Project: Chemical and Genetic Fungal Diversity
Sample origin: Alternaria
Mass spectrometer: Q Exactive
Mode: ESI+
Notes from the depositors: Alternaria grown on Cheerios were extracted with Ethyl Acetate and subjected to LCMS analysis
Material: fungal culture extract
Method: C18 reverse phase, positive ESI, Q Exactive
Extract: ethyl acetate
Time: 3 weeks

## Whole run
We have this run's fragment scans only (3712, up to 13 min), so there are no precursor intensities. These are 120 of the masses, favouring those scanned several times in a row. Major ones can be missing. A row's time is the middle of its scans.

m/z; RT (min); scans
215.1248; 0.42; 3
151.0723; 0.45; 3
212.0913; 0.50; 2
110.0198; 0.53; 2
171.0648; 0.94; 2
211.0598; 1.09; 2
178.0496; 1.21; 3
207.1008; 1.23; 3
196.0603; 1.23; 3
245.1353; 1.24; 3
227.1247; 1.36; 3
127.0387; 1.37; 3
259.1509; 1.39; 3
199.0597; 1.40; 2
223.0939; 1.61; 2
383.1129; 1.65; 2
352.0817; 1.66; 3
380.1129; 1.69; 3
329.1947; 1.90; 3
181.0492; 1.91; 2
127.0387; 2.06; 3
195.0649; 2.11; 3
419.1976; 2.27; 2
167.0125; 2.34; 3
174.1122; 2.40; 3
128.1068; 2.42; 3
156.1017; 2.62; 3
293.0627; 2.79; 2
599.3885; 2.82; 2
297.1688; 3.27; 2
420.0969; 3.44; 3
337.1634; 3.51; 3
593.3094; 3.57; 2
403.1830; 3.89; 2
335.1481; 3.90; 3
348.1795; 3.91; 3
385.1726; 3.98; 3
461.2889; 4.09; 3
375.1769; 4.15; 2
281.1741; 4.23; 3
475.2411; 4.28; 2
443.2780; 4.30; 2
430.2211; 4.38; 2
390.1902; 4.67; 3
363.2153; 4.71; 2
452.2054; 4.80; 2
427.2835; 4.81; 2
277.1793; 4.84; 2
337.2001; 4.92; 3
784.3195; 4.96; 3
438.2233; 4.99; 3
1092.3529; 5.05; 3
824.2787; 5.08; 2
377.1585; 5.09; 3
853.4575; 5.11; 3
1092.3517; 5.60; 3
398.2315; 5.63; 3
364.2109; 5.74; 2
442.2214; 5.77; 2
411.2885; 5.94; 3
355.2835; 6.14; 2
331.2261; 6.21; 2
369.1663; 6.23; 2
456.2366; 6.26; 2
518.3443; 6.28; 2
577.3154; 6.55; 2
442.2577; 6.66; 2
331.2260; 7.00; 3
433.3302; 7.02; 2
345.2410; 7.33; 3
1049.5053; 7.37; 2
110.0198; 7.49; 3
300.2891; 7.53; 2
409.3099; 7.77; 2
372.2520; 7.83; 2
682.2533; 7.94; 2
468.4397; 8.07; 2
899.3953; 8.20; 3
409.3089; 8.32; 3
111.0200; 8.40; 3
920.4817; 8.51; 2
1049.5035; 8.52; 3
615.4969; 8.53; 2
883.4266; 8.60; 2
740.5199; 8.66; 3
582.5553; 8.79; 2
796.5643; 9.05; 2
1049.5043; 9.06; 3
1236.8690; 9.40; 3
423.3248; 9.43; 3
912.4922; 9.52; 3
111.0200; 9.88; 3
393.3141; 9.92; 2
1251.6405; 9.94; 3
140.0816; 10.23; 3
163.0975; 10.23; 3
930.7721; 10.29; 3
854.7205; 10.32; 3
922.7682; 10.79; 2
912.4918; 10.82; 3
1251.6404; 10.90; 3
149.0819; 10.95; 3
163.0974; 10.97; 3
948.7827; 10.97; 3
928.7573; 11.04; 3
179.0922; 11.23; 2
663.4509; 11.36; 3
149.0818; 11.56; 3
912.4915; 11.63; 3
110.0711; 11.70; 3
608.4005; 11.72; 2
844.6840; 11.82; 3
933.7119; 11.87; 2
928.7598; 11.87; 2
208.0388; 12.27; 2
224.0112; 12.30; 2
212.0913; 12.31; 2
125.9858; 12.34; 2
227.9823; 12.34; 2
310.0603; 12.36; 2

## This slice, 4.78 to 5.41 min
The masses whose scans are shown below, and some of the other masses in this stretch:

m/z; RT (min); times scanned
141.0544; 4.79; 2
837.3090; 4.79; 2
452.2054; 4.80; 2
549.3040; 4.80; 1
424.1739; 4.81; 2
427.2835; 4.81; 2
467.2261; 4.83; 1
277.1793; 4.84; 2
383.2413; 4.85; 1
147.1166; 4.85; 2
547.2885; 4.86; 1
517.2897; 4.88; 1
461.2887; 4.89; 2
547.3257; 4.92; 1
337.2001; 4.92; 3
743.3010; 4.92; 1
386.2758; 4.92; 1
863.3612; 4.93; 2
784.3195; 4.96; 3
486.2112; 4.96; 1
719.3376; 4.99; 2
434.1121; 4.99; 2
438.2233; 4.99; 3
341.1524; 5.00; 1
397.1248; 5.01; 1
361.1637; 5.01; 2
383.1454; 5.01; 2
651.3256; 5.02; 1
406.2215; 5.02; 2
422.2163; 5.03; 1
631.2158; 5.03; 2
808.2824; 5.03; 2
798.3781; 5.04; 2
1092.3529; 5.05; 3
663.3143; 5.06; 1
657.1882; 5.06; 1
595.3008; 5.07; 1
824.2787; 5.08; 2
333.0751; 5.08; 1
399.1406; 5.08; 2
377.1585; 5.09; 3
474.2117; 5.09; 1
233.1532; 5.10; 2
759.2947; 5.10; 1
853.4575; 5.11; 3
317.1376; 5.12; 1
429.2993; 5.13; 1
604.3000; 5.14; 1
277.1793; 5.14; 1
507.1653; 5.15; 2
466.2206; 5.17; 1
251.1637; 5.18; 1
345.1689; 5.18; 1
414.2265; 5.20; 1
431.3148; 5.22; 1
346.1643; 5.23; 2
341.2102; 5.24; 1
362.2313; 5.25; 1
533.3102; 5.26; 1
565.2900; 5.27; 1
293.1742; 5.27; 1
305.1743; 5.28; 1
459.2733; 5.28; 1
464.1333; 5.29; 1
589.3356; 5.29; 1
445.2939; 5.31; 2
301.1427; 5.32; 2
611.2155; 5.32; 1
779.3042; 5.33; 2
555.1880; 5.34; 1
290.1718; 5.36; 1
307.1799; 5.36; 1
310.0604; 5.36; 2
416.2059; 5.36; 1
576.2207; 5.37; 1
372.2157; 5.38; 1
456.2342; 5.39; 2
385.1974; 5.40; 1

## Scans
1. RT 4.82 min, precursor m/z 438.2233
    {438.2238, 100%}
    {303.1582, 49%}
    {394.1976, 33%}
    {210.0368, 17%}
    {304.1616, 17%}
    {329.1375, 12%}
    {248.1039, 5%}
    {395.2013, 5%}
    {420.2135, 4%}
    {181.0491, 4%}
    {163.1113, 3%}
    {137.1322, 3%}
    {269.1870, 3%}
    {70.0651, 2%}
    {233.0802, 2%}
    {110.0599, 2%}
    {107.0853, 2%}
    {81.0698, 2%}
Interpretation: Likely formula C24H33NO5 ([M+Na]+, ion C24H33NNaO5+). A better scan would help confirm this.
Fragment ions:
m/z 70.0651 C4H8N+
m/z 107.0853 C8H11+
m/z 110.0599 C6H8NO+
m/z 137.1322 C10H17+
m/z 163.1113 C11H15O+
m/z 181.0491 C9H9O4+
m/z 210.0368 C7H9NNaO5+
m/z 233.0802 C13H13O4+
m/z 248.1039 C15H15NNaO+
m/z 269.1870 C17H26NaO+
m/z 303.1582 C18H23O4+
m/z 329.1375 C19H21O5+
m/z 394.1976 C22H29NNaO4+
m/z 420.2135 C24H31NNaO4+
m/z 438.2238 precursor

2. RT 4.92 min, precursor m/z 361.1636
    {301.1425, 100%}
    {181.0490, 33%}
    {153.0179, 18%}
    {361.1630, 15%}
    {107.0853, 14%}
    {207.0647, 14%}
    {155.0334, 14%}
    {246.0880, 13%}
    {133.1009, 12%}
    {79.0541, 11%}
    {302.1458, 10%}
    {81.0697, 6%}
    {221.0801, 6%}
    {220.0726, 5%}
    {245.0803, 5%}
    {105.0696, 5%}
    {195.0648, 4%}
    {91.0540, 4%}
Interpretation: The ion is C20H25O6+.
Fragment ions:
m/z 79.0541 C6H7+
m/z 81.0697 C6H9+
m/z 91.0540 C7H7+
m/z 105.0696 C8H9+
m/z 107.0853 C8H11+
m/z 133.1009 C10H13+
m/z 153.0179 C7H5O4+
m/z 155.0334 C7H7O4+
m/z 181.0490 C9H9O4+
m/z 195.0648 C10H11O4+
m/z 207.0647 C11H11O4+
m/z 221.0801 C12H13O4+
m/z 245.0803 C14H13O4+
m/z 246.0880 C14H14O4+•
m/z 301.1425 C18H21O4+
m/z 361.1630 precursor

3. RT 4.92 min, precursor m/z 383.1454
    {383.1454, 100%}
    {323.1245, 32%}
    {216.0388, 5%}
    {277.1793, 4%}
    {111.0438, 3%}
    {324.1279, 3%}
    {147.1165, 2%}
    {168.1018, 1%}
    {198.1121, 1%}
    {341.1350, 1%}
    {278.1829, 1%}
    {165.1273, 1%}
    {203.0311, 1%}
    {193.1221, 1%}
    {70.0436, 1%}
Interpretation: Likely formula C20H24O6 ([M+Na]+, ion C20H24NaO6+).
Fragment ions:
m/z 111.0438 C6H7O2+
m/z 147.1165 C11H15+
m/z 216.0388 C10H9NaO4+•
m/z 323.1245 C18H20NaO4+
m/z 383.1454 precursor

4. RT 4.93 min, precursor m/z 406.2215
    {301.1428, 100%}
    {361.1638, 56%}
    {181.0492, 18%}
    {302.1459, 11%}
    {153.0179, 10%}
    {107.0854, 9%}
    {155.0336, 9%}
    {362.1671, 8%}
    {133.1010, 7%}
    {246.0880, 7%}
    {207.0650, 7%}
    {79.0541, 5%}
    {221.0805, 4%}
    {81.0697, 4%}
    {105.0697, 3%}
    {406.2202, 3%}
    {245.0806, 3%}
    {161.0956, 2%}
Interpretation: Tentative composition C22H32NO6+.
Fragment ions:
m/z 79.0541 C6H7+
m/z 107.0854 C8H11+
m/z 133.1010 C10H13+
m/z 153.0179 C7H5O4+
m/z 155.0336 C7H7O4+
m/z 181.0492 C9H9O4+
m/z 207.0650 C11H11O4+
m/z 301.1428 C18H21O4+
m/z 361.1638 C20H25O6+
m/z 406.2202 precursor

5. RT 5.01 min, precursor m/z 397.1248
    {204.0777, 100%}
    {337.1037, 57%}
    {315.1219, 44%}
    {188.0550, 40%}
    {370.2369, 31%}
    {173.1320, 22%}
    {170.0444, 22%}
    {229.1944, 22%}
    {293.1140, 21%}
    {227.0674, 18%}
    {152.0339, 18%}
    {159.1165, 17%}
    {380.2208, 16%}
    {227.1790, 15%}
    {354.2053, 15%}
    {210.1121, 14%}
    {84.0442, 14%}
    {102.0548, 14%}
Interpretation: Tentative composition C20H22NaO7+.
Fragment ions:
m/z 159.1165 C12H15+
m/z 173.1320 C13H17+
m/z 204.0777 C12H12O3+•
m/z 227.0674 C12H12NaO3+
m/z 293.1140 C17H18NaO3+
m/z 315.1219 C18H19O5+
m/z 337.1037 C18H18NaO5+

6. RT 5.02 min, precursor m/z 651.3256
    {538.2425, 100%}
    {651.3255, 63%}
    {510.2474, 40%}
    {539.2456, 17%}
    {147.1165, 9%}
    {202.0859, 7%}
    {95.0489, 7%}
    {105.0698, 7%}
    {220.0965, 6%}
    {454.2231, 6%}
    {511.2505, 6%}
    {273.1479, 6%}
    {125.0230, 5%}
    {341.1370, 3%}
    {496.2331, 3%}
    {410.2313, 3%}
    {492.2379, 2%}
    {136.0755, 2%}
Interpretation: Tentative formulas, best first: C36H47N2O9+ 0.15. Fragments with one fitting formula: 147.1165 C11H15+, 125.0230 C6H5O3+, 105.0698 C8H9+, 95.0489 C6H7O+.

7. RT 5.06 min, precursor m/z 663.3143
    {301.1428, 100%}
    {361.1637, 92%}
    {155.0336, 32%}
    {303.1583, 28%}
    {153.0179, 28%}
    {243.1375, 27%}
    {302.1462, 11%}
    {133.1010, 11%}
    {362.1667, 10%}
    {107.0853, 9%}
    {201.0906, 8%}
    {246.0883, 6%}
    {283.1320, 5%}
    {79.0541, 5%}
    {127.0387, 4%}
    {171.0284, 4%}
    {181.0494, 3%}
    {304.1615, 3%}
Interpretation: Fragments with one fitting formula: 155.0336 C7H7O4+, 133.1010 C10H13+, 107.0853 C8H11+.

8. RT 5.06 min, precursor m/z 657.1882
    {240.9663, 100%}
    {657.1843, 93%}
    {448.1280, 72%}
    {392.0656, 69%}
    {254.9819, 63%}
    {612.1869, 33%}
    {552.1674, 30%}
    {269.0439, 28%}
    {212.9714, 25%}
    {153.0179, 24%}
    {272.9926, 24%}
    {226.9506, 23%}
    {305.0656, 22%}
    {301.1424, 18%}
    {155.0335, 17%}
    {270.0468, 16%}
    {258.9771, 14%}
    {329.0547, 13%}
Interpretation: Fragments with one fitting formula: 155.0335 C7H7O4+.

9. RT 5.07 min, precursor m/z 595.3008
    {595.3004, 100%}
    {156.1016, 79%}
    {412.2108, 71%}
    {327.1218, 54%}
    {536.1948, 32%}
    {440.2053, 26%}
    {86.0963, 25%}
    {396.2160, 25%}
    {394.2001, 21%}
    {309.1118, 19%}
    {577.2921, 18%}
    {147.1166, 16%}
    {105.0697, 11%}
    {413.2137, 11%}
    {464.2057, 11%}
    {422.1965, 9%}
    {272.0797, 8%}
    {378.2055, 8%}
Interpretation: Likely formula C33H42N2O8 ([M+H]+, ion C33H43N2O8+).
Fragment ions:
m/z 86.0963 C5H12N+
m/z 105.0697 C8H9+
m/z 147.1166 C11H15+
m/z 156.1016 C8H14NO2+
m/z 309.1118 C19H17O4+
m/z 327.1218 C19H19O5+
m/z 378.2055 C24H28NO3+
m/z 394.2001 C24H28NO4+
m/z 396.2160 C24H30NO4+
m/z 412.2108 C24H30NO5+
m/z 422.1965 C25H28NO5+
m/z 440.2053 C25H30NO6+
m/z 464.2057 C27H30NO6+
m/z 595.3004 precursor

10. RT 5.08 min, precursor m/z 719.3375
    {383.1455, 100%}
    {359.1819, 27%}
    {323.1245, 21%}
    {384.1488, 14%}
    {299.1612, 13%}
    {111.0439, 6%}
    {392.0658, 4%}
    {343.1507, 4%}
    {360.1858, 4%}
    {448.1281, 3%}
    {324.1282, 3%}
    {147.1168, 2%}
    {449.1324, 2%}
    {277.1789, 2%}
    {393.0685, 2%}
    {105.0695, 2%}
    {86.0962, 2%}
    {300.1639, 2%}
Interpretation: Fragments with one fitting formula: 111.0439 C6H7O2+.

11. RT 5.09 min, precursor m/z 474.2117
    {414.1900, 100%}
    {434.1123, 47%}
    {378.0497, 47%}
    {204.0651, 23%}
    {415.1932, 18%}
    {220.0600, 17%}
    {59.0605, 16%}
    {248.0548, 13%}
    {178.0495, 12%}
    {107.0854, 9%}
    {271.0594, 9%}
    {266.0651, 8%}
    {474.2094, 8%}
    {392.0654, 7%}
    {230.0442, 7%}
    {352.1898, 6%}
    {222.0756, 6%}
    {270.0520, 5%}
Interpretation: Neutral losses: C2H4O2 to 414.1900. Fragments with one fitting formula: 107.0854 C8H11+, 59.0605 C2H7N2+.

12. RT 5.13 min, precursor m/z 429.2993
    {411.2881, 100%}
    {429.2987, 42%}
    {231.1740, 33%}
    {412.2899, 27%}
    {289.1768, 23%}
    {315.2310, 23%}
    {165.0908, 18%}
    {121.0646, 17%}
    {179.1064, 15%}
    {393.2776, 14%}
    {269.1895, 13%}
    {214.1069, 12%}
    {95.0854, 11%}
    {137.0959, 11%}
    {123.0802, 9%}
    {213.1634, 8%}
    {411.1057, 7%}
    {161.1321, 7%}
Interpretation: The ion is C27H41O4+.
Fragment ions:
m/z 95.0854 C7H11+
m/z 121.0646 C8H9O+
m/z 123.0802 C8H11O+
m/z 137.0959 C9H13O+
m/z 161.1321 C12H17+
m/z 165.0908 C10H13O2+
m/z 179.1064 C11H15O2+
m/z 213.1634 C16H21+
m/z 231.1740 C16H23O+
m/z 269.1895 C19H25O+
m/z 315.2310 C21H31O2+
m/z 393.2776 C27H37O2+
m/z 411.2881 C27H39O3+
m/z 429.2987 precursor

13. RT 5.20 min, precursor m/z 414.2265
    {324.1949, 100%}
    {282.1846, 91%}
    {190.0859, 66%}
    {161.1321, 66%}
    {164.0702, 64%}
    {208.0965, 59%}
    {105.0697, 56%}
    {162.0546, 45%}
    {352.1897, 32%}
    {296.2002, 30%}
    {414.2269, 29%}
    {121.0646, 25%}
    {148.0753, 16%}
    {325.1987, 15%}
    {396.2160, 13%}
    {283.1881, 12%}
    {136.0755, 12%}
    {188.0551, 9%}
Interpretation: The ion is C24H32NO5+.
Fragment ions:
m/z 105.0697 C8H9+
m/z 121.0646 C8H9O+
m/z 136.0755 C8H10NO+
m/z 148.0753 C9H10NO+
m/z 161.1321 C12H17+
m/z 162.0546 C9H8NO2+
m/z 164.0702 C9H10NO2+
m/z 188.0551 C7H10NO5+
m/z 190.0859 C11H12NO2+
m/z 208.0965 C11H14NO3+
m/z 282.1846 C19H24NO+
m/z 296.2002 C20H26NO+
m/z 324.1949 C21H26NO2+
m/z 352.1897 C22H26NO3+
m/z 396.2160 C24H30NO4+
m/z 414.2269 precursor

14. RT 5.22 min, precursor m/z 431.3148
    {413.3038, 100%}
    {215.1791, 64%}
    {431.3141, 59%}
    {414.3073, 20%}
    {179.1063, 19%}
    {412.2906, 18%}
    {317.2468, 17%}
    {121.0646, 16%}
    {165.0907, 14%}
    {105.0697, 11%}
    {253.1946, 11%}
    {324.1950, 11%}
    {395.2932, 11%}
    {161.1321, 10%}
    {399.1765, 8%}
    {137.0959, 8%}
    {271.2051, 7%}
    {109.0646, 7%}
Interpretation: The ion is C27H43O4+.
Fragment ions:
m/z 105.0697 C8H9+
m/z 109.0646 C7H9O+
m/z 121.0646 C8H9O+
m/z 137.0959 C9H13O+
m/z 161.1321 C12H17+
m/z 165.0907 C10H13O2+
m/z 179.1063 C11H15O2+
m/z 215.1791 C16H23+
m/z 253.1946 C19H25+
m/z 271.2051 C19H27O+
m/z 317.2468 C21H33O2+
m/z 395.2932 C27H39O2+
m/z 413.3038 C27H41O3+
m/z 431.3141 precursor

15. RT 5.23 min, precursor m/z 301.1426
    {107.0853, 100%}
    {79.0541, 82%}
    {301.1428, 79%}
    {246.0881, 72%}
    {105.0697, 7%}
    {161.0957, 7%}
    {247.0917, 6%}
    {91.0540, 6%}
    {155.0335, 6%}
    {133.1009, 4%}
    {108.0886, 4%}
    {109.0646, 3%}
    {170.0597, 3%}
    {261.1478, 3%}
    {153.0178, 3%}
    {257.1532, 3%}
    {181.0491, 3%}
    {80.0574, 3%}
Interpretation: Tentative composition C18H21O4+.
Fragment ions:
m/z 79.0541 C6H7+
m/z 91.0540 C7H7+
m/z 105.0697 C8H9+
m/z 107.0853 C8H11+
m/z 133.1009 C10H13+
m/z 155.0335 C7H7O4+
m/z 161.0957 C11H13O+
m/z 246.0881 C14H14O4+•
m/z 301.1428 precursor

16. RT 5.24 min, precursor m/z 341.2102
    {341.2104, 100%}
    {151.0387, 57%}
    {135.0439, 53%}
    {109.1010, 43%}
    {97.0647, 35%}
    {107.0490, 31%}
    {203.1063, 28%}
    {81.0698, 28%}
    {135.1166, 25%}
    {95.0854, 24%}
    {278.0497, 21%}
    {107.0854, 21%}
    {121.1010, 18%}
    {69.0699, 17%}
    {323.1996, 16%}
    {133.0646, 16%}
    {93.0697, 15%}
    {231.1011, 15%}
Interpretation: The ion is C22H29O3+.
Fragment ions:
m/z 69.0699 C5H9+
m/z 81.0698 C6H9+
m/z 93.0697 C7H9+
m/z 95.0854 C7H11+
m/z 97.0647 C6H9O+
m/z 107.0490 C7H7O+
m/z 107.0854 C8H11+
m/z 109.1010 C8H13+
m/z 121.1010 C9H13+
m/z 133.0646 C9H9O+
m/z 135.0439 C8H7O2+
m/z 135.1166 C10H15+
m/z 151.0387 C8H7O3+
m/z 203.1063 C13H15O2+
m/z 231.1011 C14H15O3+
m/z 323.1996 C22H27O2+
m/z 341.2104 precursor

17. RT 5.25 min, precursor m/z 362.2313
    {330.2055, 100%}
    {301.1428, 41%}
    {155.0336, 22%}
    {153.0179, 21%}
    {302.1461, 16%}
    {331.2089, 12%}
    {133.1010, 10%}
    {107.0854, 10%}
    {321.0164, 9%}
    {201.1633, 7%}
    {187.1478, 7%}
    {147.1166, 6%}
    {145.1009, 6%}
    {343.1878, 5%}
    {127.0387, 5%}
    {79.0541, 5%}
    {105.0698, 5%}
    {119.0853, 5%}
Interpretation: The ion is C21H32NO4+.
Fragment ions:
m/z 79.0541 C6H7+
m/z 105.0698 C8H9+
m/z 107.0854 C8H11+
m/z 119.0853 C9H11+
m/z 127.0387 C6H7O3+
m/z 133.1010 C10H13+
m/z 145.1009 C11H13+
m/z 147.1166 C11H15+
m/z 153.0179 C7H5O4+
m/z 155.0336 C7H7O4+
m/z 187.1478 C14H19+
m/z 201.1633 C15H21+
m/z 330.2055 C20H28NO3+

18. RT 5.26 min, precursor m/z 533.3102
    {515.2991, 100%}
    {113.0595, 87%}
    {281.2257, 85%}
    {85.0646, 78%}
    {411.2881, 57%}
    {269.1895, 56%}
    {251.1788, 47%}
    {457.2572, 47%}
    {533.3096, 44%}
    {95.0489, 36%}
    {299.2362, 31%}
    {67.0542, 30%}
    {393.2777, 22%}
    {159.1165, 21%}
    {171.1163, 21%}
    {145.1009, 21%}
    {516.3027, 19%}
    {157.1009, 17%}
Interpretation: The ion is C30H45O8+.
Fragment ions:
m/z 67.0542 C5H7+
m/z 85.0646 C5H9O+
m/z 95.0489 C6H7O+
m/z 113.0595 C6H9O2+
m/z 145.1009 C11H13+
m/z 157.1009 C12H13+
m/z 159.1165 C12H15+
m/z 171.1163 C13H15+
m/z 251.1788 C19H23+
m/z 269.1895 C19H25O+
m/z 281.2257 C21H29+
m/z 299.2362 C21H31O+
m/z 393.2777 C27H37O2+
m/z 411.2881 C27H39O3+
m/z 457.2572 C27H37O6+
m/z 515.2991 C30H43O7+
m/z 533.3096 precursor

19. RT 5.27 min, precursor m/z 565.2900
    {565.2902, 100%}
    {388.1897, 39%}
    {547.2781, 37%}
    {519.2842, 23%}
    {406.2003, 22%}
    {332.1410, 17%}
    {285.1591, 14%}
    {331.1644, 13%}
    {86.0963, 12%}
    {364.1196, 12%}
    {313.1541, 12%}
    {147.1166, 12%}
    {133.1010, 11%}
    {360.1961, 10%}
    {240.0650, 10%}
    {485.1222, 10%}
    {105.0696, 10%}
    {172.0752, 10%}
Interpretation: The ion is C32H41N2O7+.
Fragment ions:
m/z 86.0963 C5H12N+
m/z 105.0696 C8H9+
m/z 133.1010 C10H13+
m/z 147.1166 C11H15+
m/z 172.0752 C11H10NO+
m/z 240.0650 C14H10NO3+
m/z 285.1591 C17H21N2O2+
m/z 313.1541 C18H21N2O3+
m/z 331.1644 C18H23N2O4+
m/z 332.1410 C22H20O3+•
m/z 360.1961 C24H26NO2+
m/z 388.1897 C25H26NO3+
m/z 406.2003 C25H28NO4+
m/z 519.2842 C31H39N2O5+
m/z 547.2781 C32H39N2O6+
m/z 565.2902 precursor

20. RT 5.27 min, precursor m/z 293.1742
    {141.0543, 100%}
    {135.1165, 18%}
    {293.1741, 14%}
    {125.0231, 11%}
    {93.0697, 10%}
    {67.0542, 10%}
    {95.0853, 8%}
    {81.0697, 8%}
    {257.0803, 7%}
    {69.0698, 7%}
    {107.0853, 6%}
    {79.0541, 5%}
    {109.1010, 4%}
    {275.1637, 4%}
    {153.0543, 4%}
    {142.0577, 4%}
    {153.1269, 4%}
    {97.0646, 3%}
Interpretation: The ion is C17H25O4+.
Fragment ions:
m/z 67.0542 C5H7+
m/z 69.0698 C5H9+
m/z 79.0541 C6H7+
m/z 81.0697 C6H9+
m/z 93.0697 C7H9+
m/z 95.0853 C7H11+
m/z 107.0853 C8H11+
m/z 109.1010 C8H13+
m/z 125.0231 C6H5O3+
m/z 135.1165 C10H15+
m/z 141.0543 C7H9O3+
m/z 153.0543 C8H9O3+
m/z 275.1637 C17H23O3+
m/z 293.1741 precursor

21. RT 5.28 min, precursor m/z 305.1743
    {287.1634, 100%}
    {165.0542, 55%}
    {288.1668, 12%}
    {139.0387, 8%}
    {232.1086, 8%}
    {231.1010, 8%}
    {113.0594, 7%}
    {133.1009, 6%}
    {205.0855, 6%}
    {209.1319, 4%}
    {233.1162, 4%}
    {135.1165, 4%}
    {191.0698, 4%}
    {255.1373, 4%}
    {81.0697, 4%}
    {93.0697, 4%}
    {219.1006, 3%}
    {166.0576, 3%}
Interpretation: The ion is C18H25O4+.
Fragment ions:
m/z 113.0594 C6H9O2+
m/z 133.1009 C10H13+
m/z 139.0387 C7H7O3+
m/z 165.0542 C9H9O3+
m/z 205.0855 C12H13O3+
m/z 209.1319 C16H17+
m/z 231.1010 C14H15O3+
m/z 287.1634 C18H23O3+

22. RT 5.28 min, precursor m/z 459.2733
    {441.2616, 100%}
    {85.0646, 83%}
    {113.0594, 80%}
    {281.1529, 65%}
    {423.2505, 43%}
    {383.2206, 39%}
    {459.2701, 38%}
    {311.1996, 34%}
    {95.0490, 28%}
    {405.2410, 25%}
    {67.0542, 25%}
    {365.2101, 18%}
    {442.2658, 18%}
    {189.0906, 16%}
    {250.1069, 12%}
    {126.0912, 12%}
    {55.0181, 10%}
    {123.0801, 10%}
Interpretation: The ion is C27H39O6+.
Fragment ions:
m/z 55.0181 C3H3O+
m/z 67.0542 C5H7+
m/z 85.0646 C5H9O+
m/z 95.0490 C6H7O+
m/z 113.0594 C6H9O2+
m/z 123.0801 C8H11O+
m/z 189.0906 C12H13O2+
m/z 281.1529 C19H21O2+
m/z 311.1996 C21H27O2+
m/z 365.2101 C24H29O3+
m/z 383.2206 C24H31O4+
m/z 405.2410 C27H33O3+
m/z 441.2616 C27H37O5+
m/z 459.2701 precursor

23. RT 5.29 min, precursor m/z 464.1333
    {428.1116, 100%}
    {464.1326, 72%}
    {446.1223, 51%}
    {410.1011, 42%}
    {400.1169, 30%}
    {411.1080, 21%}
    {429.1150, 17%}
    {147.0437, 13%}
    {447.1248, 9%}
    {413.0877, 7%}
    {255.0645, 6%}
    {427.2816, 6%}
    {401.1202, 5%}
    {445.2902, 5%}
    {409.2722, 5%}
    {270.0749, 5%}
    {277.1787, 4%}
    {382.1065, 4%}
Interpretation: Likely formula C25H21NO8 ([M+H]+, ion C25H22NO8+).
Fragment ions:
m/z 147.0437 C9H7O2+
m/z 255.0645 C15H11O4+
m/z 270.0749 C15H12NO4+
m/z 400.1169 C24H18NO5+
m/z 410.1011 C25H16NO5+
m/z 411.1080 C22H19O8+
m/z 428.1116 C25H18NO6+
m/z 446.1223 C25H20NO7+
m/z 464.1326 precursor

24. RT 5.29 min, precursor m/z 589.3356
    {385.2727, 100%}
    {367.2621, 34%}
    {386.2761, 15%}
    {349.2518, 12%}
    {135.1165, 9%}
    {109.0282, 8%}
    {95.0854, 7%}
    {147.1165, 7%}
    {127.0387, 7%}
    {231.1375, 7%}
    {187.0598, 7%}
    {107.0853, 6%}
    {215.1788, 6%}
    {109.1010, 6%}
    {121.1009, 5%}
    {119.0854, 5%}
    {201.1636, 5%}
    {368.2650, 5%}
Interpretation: Likely formula C33H48O9 ([M+H]+, ion C33H49O9+).
Fragment ions:
m/z 95.0854 C7H11+
m/z 107.0853 C8H11+
m/z 109.0282 C6H5O2+
m/z 109.1010 C8H13+
m/z 119.0854 C9H11+
m/z 121.1009 C9H13+
m/z 127.0387 C6H7O3+
m/z 135.1165 C10H15+
m/z 147.1165 C11H15+
m/z 187.0598 C8H11O5+
m/z 201.1636 C15H21+
m/z 215.1788 C16H23+
m/z 231.1375 C15H19O2+
m/z 349.2518 C25H33O+
m/z 367.2621 C25H35O2+
m/z 385.2727 C25H37O3+

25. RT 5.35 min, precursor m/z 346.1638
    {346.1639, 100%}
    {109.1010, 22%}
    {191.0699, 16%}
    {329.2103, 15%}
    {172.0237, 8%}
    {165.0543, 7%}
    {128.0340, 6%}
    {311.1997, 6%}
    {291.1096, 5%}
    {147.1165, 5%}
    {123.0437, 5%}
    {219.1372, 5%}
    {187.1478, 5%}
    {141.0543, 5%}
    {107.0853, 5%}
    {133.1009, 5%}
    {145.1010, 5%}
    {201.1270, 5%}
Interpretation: Tentative composition C19H24NO5+. The call may need more than this one scan.
Fragment ions:
m/z 107.0853 C8H11+
m/z 109.1010 C8H13+
m/z 123.0437 C7H7O2+
m/z 133.1009 C10H13+
m/z 141.0543 C7H9O3+
m/z 145.1010 C11H13+
m/z 147.1165 C11H15+
m/z 165.0543 C9H9O3+
m/z 172.0237 C6H6NO5+
m/z 187.1478 C14H19+
m/z 191.0699 C11H11O3+
m/z 201.1270 C14H17O+
m/z 219.1372 C14H19O2+
m/z 291.1096 C15H17NO5+•
m/z 346.1639 precursor

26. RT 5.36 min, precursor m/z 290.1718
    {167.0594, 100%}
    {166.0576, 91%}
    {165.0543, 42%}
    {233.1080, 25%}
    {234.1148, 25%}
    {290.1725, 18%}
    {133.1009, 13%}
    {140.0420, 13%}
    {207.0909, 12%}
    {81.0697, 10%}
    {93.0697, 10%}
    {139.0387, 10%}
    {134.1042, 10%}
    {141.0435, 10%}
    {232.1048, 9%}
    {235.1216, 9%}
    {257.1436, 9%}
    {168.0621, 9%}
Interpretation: The ion is C15H25NNaO3+. Another ion of the same compound would help confirm this. Much of the strong signal is not assigned to this ion.

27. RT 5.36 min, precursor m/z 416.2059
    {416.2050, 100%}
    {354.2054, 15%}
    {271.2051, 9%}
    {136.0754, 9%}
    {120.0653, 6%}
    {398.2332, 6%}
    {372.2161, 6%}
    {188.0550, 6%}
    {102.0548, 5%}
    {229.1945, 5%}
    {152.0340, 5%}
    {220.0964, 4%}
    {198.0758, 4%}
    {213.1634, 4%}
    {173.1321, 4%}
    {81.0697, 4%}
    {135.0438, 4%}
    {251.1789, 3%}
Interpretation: Likely formula C23H29NO6 ([M+H]+, ion C23H30NO6+).
Fragment ions:
m/z 81.0697 C6H9+
m/z 102.0548 C4H8NO2+
m/z 120.0653 C4H10NO3+
m/z 135.0438 C8H7O2+
m/z 136.0754 C8H10NO+
m/z 152.0340 C7H6NO3+
m/z 173.1321 C13H17+
m/z 188.0550 C7H10NO5+
m/z 198.0758 C9H12NO4+
m/z 213.1634 C16H21+
m/z 220.0964 C12H14NO3+
m/z 229.1945 C17H25+
m/z 251.1789 C19H23+
m/z 271.2051 C19H27O+
m/z 354.2054 C22H28NO3+
m/z 372.2161 C22H30NO4+
m/z 416.2050 precursor

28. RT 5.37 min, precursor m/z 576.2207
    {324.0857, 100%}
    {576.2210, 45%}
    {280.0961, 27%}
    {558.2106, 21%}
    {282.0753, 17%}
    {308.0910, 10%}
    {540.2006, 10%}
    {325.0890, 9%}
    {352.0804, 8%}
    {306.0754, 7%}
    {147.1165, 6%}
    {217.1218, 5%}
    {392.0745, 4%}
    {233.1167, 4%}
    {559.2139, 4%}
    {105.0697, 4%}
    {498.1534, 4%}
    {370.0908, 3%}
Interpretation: Likely formula C32H33NO9 ([M+H]+, ion C32H34NO9+).
Fragment ions:
m/z 105.0697 C8H9+
m/z 147.1165 C11H15+
m/z 217.1218 C14H17O2+
m/z 233.1167 C14H17O3+
m/z 280.0961 C17H14NO3+
m/z 282.0753 C16H12NO4+
m/z 306.0754 C18H12NO4+
m/z 308.0910 C18H14NO4+
m/z 324.0857 C18H14NO5+
m/z 352.0804 C19H14NO6+
m/z 392.0745 C21H14NO7+
m/z 540.2006 C32H30NO7+
m/z 558.2106 C32H32NO8+
m/z 576.2210 precursor

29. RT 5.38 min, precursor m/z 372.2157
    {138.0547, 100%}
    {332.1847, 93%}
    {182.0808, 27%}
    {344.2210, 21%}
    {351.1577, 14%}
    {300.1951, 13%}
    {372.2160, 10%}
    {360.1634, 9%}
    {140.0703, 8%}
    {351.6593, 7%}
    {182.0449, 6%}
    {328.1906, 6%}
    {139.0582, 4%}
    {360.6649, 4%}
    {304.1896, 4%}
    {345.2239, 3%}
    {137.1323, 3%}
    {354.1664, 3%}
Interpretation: Tentative composition C22H30NO4+.
Fragment ions:
m/z 138.0547 C7H8NO2+
m/z 140.0703 C7H10NO2+
m/z 182.0449 C8H8NO4+
m/z 182.0808 C9H12NO3+
m/z 300.1951 C19H26NO2+
m/z 328.1906 C20H26NO3+
m/z 332.1847 C19H26NO4+
m/z 344.2210 C21H30NO3+
m/z 372.2160 precursor

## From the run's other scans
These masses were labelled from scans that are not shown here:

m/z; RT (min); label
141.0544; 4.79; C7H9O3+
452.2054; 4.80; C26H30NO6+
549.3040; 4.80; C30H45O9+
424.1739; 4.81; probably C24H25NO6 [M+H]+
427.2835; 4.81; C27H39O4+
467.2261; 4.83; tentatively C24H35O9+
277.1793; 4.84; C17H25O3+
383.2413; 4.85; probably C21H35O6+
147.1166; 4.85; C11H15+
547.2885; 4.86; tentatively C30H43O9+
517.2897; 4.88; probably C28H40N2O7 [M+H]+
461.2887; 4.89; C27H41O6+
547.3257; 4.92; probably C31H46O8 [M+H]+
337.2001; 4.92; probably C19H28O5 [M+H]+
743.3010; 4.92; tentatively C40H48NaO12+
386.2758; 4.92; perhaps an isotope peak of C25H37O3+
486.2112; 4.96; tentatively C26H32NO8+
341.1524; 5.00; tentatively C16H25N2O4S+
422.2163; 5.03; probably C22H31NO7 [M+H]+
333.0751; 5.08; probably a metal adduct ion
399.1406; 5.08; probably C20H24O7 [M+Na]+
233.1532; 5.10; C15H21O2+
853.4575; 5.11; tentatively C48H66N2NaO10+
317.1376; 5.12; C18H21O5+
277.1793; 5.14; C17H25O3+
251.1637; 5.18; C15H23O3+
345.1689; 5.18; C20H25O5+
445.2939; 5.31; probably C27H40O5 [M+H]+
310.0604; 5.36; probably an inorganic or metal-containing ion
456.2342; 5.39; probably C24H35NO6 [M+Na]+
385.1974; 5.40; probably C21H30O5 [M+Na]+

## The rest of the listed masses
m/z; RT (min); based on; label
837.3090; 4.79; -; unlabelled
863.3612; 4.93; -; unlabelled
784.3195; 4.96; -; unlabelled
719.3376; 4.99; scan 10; unlabelled
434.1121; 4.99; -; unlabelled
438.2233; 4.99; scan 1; probably C24H33NO5 [M+Na]+
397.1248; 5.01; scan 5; tentatively C20H22NaO7+
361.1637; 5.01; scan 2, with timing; probably [M+H]+ of the molecule that gives 383.1454 (C20H24O6)
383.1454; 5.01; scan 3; probably C20H24O6 [M+Na]+
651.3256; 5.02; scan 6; unlabelled
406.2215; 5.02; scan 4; tentatively C22H32NO6+
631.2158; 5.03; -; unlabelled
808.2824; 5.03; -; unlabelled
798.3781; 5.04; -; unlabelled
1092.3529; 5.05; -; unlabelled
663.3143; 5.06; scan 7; unlabelled
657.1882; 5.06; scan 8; unlabelled
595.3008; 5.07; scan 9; probably C33H42N2O8 [M+H]+
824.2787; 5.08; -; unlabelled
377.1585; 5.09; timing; probably [M+H]+ of the molecule that gives 399.1406 (C20H24O7)
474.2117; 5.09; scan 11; unlabelled
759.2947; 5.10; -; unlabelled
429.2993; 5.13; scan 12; C27H41O4+
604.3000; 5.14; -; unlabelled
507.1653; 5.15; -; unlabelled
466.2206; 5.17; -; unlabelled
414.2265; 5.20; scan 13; C24H32NO5+
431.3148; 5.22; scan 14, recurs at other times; C27H43O4+ (perhaps background, or a peak's tail)
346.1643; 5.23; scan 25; tentatively C19H24NO5+
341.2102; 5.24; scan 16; C22H29O3+
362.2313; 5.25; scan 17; C21H32NO4+
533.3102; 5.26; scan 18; C30H45O8+
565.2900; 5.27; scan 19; C32H41N2O7+
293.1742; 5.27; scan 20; C17H25O4+
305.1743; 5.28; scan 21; C18H25O4+
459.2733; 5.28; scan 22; C27H39O6+
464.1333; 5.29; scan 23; probably C25H21NO8 [M+H]+
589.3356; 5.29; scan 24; probably C33H48O9 [M+H]+
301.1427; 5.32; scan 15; tentatively C18H21O4+
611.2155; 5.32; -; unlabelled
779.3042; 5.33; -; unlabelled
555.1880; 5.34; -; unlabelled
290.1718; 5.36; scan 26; probably C15H25NNaO3+ (the spectrum may be mixed)
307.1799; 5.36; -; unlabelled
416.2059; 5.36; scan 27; probably C23H29NO6 [M+H]+
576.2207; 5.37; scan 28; probably C32H33NO9 [M+H]+
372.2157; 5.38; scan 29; tentatively C22H30NO4+

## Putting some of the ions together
- At 5.01 min, 2 masses probably come from one molecule, C20H24O6: 383.1454 [M+Na]+ and 361.1637 [M+H]+.
- At 5.08 min, 2 masses probably come from one molecule, C20H24O7: 399.1406 [M+Na]+ and 377.1585 [M+H]+.